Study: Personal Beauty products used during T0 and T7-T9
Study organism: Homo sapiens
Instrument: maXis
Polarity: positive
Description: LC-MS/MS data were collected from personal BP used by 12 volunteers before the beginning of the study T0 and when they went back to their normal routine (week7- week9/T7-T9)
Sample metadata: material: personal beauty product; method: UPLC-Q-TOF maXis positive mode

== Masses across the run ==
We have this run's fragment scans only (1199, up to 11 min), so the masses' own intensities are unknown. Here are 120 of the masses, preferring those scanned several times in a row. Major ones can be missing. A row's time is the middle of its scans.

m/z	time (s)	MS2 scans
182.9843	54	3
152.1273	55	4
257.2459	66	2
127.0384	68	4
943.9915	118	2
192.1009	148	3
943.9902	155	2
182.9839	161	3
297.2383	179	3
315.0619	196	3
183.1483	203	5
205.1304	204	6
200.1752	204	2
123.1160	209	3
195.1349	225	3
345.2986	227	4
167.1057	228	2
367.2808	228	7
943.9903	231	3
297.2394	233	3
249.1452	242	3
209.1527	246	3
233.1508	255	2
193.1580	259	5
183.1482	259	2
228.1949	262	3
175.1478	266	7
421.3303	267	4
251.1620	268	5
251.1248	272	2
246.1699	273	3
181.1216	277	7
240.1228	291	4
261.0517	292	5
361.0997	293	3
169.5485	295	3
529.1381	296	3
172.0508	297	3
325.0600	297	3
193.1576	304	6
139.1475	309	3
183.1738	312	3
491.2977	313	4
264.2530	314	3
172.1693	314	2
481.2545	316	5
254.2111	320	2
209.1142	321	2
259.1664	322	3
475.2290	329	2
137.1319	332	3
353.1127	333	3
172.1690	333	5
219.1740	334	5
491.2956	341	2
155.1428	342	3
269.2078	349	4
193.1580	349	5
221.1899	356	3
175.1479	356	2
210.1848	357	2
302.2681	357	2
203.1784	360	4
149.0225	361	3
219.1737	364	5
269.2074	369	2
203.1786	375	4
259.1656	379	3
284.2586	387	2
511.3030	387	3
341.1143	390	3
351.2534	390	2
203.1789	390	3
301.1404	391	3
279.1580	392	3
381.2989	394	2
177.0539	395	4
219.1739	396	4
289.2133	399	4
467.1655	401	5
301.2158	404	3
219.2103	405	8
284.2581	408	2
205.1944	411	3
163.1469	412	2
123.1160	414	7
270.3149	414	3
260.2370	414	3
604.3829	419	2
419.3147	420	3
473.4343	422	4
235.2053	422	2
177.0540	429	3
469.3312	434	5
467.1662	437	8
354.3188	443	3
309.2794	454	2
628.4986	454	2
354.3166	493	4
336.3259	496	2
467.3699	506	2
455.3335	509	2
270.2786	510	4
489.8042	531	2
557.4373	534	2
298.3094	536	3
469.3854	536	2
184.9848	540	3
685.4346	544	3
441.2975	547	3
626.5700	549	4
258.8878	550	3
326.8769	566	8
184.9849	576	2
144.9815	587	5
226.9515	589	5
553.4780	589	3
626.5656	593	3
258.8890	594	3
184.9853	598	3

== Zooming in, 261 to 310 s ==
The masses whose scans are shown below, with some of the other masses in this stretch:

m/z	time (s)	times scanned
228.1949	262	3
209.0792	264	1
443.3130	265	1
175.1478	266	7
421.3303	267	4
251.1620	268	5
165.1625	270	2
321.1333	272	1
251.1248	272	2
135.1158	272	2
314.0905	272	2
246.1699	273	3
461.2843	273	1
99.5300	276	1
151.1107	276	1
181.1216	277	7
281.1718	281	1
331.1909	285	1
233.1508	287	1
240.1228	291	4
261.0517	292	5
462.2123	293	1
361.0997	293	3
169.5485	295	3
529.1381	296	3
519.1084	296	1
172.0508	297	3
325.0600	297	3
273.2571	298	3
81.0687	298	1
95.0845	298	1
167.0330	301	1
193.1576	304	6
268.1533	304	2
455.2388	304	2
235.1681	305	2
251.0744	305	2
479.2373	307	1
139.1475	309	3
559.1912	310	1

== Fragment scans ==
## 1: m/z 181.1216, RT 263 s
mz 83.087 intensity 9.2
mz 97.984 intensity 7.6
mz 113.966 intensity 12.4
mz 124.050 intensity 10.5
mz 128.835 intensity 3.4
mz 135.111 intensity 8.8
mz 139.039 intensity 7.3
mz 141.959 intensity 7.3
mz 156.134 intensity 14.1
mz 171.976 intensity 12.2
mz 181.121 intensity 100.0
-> Ion formula C11H17O2+; adduct and structure open. This scan alone may not settle the call.

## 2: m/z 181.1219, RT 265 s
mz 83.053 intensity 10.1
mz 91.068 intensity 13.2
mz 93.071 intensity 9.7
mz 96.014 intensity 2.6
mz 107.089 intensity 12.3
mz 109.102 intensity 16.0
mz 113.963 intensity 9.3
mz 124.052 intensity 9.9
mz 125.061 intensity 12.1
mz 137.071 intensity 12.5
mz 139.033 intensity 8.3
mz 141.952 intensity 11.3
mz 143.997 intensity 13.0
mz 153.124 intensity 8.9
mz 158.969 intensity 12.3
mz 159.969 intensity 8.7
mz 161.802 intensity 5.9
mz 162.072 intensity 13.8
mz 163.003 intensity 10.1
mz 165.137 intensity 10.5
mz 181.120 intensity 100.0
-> Small ions: 109.102 C8H13+, 93.071 C7H9+.

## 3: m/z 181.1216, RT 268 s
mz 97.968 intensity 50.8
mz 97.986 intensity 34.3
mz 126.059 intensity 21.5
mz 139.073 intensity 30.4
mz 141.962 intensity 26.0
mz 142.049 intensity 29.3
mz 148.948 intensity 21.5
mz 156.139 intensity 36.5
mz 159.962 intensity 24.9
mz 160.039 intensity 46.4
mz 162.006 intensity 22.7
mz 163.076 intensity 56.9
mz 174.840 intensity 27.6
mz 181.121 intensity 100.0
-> Ion formula C11H17O2+; adduct and structure open. This scan alone may not settle the call. Much of the strong signal is not assigned to this ion.

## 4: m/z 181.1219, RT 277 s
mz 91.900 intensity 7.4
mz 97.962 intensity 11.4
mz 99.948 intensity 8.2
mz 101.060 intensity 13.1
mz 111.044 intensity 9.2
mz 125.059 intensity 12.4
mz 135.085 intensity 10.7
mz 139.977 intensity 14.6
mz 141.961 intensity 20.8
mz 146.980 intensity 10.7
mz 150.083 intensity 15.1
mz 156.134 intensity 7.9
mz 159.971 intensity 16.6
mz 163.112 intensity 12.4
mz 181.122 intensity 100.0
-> Losses from the precursor: H2O to 163.112, C4H8 to 125.059. Tentative composition C11H17O2+. This spectrum alone may not be enough to confirm it.

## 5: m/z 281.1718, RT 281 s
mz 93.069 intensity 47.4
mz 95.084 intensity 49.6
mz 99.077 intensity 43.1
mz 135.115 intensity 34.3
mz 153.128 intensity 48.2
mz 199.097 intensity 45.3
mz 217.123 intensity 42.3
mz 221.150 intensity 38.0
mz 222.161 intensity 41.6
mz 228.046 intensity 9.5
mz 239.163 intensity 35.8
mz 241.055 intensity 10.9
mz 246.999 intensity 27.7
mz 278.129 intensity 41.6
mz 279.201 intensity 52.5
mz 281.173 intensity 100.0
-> Losses from the precursor: C2H4O2 to 221.150. Small ions: 153.128 C10H17O+.

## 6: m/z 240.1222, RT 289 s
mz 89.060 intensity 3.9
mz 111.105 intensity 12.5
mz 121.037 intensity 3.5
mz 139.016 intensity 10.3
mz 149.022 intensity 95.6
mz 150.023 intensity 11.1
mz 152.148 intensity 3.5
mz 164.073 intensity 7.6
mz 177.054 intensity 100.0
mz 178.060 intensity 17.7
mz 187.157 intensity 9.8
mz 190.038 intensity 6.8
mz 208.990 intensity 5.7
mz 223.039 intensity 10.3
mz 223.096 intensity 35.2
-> Losses from the precursor: NH3 to 223.096. [M+NH4]+ of C12H14O4; a weak lead is Diethyl phthalate, CCOC(=O)c1ccccc1C(=O)OCC or something close to it.
Candidates for C12H14O4 [M+NH4]+, with the chance of each: 45% Diethyl phthalate, CCOC(=O)c1ccccc1C(=O)OCC; 8% 3,3-diethoxy-2-benzofuran-1-one, CCOC1(OCC)OC(=O)c2ccccc21; 4% diethyl benzene-1,3-dicarboxylate, CCOC(=O)c1cccc(C(=O)OCC)c1; 43% something else

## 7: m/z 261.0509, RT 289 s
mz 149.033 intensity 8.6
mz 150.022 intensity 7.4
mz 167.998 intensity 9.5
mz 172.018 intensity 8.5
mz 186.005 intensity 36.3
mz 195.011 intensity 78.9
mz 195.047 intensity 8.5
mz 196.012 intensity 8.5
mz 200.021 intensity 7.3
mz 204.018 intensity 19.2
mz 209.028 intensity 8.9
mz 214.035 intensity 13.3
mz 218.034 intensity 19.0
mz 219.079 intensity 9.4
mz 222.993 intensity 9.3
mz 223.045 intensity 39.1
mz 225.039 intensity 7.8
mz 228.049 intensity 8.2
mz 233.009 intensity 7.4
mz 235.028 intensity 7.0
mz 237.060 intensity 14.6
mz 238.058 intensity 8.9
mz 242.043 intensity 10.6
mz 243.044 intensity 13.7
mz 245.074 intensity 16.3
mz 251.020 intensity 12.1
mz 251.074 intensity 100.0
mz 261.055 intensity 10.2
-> Comes out with scan 6, and the two masses fit one molecule, C12H14O4, as [M+NH4]+ there and [M+K]+ here. So this ion is probably C12H14KO4+.

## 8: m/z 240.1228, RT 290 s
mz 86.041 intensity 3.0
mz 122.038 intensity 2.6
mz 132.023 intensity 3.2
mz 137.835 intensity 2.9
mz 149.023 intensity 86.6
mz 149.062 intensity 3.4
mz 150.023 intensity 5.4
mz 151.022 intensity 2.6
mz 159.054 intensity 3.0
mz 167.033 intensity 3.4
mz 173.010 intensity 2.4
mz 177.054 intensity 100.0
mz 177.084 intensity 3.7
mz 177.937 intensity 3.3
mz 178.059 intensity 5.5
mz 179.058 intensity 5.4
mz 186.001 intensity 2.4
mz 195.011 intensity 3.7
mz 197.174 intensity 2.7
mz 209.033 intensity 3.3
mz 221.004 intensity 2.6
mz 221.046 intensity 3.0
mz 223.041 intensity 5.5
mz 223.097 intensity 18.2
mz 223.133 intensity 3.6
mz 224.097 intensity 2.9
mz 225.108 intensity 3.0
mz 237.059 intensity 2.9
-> Losses from the precursor: NH3 to 223.097. [M+NH4]+ of C12H14O4; a weak lead is Diethyl phthalate, CCOC(=O)c1ccccc1C(=O)OCC or something close to it.
Candidates for C12H14O4 [M+NH4]+, with the chance of each: 45% Diethyl phthalate, CCOC(=O)c1ccccc1C(=O)OCC; 8% 3,3-diethoxy-2-benzofuran-1-one, CCOC1(OCC)OC(=O)c2ccccc21; 4% diethyl benzene-1,3-dicarboxylate, CCOC(=O)c1cccc(C(=O)OCC)c1; 43% something else

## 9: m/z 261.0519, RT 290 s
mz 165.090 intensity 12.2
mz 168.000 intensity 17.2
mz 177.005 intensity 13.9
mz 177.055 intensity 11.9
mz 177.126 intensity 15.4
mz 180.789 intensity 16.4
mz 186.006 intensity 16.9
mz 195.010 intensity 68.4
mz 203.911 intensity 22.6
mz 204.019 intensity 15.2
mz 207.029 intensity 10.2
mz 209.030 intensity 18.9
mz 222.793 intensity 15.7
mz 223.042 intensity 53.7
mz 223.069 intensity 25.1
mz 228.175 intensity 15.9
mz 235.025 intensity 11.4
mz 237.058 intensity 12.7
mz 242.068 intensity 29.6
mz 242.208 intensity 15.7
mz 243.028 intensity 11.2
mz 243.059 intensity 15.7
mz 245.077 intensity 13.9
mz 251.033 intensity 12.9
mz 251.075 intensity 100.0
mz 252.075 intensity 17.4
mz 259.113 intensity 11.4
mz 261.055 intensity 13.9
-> Comes out with scan 6, and together they fit one molecule, C12H14O4, as [M+NH4]+ there and [M+K]+ here. That would make the ion C12H14KO4+.

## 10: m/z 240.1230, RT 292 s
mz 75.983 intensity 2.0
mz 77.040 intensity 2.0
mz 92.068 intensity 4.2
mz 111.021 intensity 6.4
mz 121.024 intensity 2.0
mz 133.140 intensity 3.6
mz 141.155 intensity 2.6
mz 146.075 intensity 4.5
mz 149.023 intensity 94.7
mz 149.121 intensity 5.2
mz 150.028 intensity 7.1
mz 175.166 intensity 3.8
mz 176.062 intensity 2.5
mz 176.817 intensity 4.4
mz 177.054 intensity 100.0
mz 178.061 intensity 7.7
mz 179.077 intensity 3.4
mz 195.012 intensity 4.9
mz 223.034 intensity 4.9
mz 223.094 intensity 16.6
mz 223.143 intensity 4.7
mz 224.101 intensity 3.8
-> [M+NH4]+ of C12H14O4; a weak lead is Diethyl phthalate, CCOC(=O)c1ccccc1C(=O)OCC or something close to it. Class: Benzene and substituted derivatives.
Candidates for C12H14O4 [M+NH4]+, with the chance of each: 45% Diethyl phthalate, CCOC(=O)c1ccccc1C(=O)OCC; 8% 3,3-diethoxy-2-benzofuran-1-one, CCOC1(OCC)OC(=O)c2ccccc21; 4% diethyl benzene-1,3-dicarboxylate, CCOC(=O)c1cccc(C(=O)OCC)c1; 43% something else

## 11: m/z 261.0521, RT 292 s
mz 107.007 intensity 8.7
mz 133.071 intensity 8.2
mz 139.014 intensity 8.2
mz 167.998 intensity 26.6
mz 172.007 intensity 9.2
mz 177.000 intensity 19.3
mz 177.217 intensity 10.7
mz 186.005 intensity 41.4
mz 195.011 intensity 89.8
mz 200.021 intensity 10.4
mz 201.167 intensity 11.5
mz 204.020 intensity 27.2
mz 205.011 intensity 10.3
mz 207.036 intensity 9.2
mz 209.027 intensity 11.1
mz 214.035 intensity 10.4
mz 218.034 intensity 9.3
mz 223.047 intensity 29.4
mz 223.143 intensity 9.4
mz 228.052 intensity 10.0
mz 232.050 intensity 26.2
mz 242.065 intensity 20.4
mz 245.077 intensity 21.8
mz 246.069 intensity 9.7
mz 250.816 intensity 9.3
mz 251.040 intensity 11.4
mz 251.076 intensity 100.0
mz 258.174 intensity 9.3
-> Elutes with scan 6, and together they fit one molecule, C12H14O4, as [M+NH4]+ there and [M+K]+ here. So this ion is probably C12H14KO4+.

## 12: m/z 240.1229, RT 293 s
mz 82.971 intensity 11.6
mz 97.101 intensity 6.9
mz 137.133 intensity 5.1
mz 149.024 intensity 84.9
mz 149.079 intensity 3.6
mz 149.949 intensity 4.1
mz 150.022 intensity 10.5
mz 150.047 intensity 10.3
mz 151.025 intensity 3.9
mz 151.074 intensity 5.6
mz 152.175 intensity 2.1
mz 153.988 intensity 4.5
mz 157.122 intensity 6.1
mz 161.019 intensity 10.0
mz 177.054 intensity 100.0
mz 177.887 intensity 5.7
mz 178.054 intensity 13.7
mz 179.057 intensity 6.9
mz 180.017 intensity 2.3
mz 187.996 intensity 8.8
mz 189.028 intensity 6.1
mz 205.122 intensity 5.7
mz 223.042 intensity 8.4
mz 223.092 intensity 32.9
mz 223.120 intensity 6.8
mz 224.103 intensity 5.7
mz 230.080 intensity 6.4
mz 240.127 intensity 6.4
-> [M+NH4]+ of C12H14O4; a weak lead is Diethyl phthalate, CCOC(=O)c1ccccc1C(=O)OCC or something close to it. Much of the strong signal is not assigned to this ion.

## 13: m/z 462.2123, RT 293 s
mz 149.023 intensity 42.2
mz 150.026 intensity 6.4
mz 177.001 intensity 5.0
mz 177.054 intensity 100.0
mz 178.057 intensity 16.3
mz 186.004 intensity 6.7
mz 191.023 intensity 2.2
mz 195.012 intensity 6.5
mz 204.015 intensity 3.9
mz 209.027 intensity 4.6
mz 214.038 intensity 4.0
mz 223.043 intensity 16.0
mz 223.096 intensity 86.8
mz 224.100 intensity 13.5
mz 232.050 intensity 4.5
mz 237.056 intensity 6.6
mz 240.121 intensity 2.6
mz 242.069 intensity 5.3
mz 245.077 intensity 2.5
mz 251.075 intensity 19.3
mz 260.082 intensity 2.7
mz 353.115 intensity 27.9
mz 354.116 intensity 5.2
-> Elutes with scan 6, and the two masses fit one molecule, C12H14O4, as [M+NH4]+ there and [2M+NH4]+ here. [2M+NH4]+ of C12H14O4; a weak lead is Diethyl phthalate, CCOC(=O)c1ccccc1C(=O)OCC or something close to it. Class: Benzene and substituted derivatives. This ion alone may not settle the call.

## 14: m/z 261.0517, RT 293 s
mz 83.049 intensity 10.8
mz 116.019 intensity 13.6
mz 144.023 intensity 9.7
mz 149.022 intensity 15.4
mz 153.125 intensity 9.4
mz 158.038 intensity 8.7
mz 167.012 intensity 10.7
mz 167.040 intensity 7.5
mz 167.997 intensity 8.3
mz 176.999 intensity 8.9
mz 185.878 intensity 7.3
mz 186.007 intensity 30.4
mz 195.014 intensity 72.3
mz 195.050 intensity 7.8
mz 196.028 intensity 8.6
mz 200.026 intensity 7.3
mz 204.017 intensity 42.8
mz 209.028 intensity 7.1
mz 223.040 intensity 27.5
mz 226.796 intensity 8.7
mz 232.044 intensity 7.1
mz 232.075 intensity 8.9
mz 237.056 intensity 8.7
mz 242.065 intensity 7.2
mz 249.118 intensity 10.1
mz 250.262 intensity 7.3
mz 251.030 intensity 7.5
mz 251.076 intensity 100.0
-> Elutes with scan 6, and together they fit one molecule, C12H14O4, as [M+NH4]+ there and [M+K]+ here. The ion is then C12H14KO4+.

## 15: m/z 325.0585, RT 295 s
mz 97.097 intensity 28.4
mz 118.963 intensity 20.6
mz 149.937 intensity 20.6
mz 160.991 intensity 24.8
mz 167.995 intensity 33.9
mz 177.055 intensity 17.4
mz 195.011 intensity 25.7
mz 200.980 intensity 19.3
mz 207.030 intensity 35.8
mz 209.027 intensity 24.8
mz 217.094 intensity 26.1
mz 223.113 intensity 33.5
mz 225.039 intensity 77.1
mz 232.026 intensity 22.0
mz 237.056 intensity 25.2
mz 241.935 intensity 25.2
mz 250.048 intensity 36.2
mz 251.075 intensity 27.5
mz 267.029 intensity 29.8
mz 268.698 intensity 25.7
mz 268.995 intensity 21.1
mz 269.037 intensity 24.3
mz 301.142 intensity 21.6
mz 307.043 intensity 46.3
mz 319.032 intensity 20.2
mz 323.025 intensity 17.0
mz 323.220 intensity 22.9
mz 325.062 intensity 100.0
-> Losses from the precursor: C4H8 to 268.995.

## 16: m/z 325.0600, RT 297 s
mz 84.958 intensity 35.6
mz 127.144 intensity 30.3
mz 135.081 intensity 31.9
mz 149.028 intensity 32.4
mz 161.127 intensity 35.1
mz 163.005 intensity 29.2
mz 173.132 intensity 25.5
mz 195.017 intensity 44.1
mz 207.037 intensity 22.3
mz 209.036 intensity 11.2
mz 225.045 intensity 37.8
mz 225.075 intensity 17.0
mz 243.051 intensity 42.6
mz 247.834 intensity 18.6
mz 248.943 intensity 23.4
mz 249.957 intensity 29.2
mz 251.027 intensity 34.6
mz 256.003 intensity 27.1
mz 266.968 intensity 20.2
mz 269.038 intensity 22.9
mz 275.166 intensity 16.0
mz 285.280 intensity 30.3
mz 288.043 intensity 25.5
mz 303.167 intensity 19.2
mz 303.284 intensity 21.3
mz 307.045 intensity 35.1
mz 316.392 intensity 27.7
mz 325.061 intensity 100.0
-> Losses from the precursor: C6H10O5 to 163.005, C6H8O6 to 149.028.

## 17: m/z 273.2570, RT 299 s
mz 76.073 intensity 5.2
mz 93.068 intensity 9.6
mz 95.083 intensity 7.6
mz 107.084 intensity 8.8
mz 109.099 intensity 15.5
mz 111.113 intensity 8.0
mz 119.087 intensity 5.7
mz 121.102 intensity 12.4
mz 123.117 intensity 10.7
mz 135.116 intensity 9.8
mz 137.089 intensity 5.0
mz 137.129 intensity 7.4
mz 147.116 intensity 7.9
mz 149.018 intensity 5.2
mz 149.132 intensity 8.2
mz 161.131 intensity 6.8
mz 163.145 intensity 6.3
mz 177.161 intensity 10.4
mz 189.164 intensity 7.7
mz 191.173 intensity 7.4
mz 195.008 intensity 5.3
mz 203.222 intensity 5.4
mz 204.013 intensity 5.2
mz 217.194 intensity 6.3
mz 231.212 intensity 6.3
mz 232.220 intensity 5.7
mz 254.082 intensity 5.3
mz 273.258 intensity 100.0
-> Losses from the precursor: C4H8 to 217.194. Ion formula C20H33+; adduct and structure open.

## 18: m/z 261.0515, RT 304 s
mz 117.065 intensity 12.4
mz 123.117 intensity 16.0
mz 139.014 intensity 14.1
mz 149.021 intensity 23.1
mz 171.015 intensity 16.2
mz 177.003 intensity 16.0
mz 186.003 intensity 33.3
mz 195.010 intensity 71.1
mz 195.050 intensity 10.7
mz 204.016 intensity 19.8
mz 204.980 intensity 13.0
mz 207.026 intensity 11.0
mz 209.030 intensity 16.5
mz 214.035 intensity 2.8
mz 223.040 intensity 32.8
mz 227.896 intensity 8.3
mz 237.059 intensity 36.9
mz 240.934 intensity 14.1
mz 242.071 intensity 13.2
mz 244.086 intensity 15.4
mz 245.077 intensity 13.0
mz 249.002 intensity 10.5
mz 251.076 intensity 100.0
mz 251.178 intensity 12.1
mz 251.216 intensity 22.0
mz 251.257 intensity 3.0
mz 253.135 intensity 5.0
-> This mass peaks at the same time as that of scan 6, and together they fit one molecule, C12H14O4, as [M+NH4]+ there and [M+K]+ here. Going by this scan only: Small ions: 117.065 C4H9N2O2+.

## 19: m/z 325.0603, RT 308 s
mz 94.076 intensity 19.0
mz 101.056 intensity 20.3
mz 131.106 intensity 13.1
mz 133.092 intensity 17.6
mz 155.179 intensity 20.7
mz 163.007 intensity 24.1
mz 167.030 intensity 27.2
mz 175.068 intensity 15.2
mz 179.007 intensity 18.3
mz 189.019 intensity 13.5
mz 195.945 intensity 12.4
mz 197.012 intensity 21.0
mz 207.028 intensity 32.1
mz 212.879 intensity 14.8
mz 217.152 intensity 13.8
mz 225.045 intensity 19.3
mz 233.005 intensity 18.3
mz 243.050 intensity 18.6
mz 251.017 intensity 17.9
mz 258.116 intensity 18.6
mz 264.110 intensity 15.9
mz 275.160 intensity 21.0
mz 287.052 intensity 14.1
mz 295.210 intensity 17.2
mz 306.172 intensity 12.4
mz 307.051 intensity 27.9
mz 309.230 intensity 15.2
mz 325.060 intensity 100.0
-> Losses from the precursor: H2O to 307.051, C6H10O5 to 163.007.

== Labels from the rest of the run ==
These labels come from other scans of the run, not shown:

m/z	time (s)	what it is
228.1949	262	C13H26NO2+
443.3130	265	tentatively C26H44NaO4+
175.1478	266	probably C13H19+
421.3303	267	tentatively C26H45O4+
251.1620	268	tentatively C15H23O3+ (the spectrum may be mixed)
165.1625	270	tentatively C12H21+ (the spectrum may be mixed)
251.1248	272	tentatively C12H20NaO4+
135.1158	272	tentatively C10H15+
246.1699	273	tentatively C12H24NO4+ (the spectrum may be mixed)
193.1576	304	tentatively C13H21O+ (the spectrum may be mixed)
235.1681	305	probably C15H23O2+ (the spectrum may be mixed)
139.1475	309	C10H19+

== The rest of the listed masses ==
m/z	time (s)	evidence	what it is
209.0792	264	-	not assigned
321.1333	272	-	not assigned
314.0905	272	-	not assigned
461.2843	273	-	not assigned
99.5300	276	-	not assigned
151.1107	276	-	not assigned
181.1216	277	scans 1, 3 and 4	probably C11H17O2+
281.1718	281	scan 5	not assigned
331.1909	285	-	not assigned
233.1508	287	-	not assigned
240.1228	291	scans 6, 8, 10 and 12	tentatively Diethyl phthalate or an isomer, C12H14O4 [M+NH4]+, usually a lab contaminant
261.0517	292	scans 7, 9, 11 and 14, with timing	probably [M+K]+ of the molecule that gives 240.1228 (tentatively Diethyl phthalate or an isomer), usually a lab contaminant
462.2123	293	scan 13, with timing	probably [2M+NH4]+ of the molecule that gives 240.1228 (tentatively Diethyl phthalate or an isomer), usually a lab contaminant
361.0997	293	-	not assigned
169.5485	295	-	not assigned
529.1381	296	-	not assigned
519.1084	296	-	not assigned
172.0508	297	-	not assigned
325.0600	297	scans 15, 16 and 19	not assigned
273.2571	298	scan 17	probably C20H33+
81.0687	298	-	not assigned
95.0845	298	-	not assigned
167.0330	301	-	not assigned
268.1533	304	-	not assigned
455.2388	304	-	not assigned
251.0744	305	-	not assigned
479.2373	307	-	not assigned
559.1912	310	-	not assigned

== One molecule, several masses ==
- At 291 s, 3 masses probably come from one molecule, tentatively Diethyl phthalate or an isomer (C12H14O4), usually a lab contaminant: 240.1228 [M+NH4]+, 261.0517 [M+K]+ and 462.2123 [2M+NH4]+.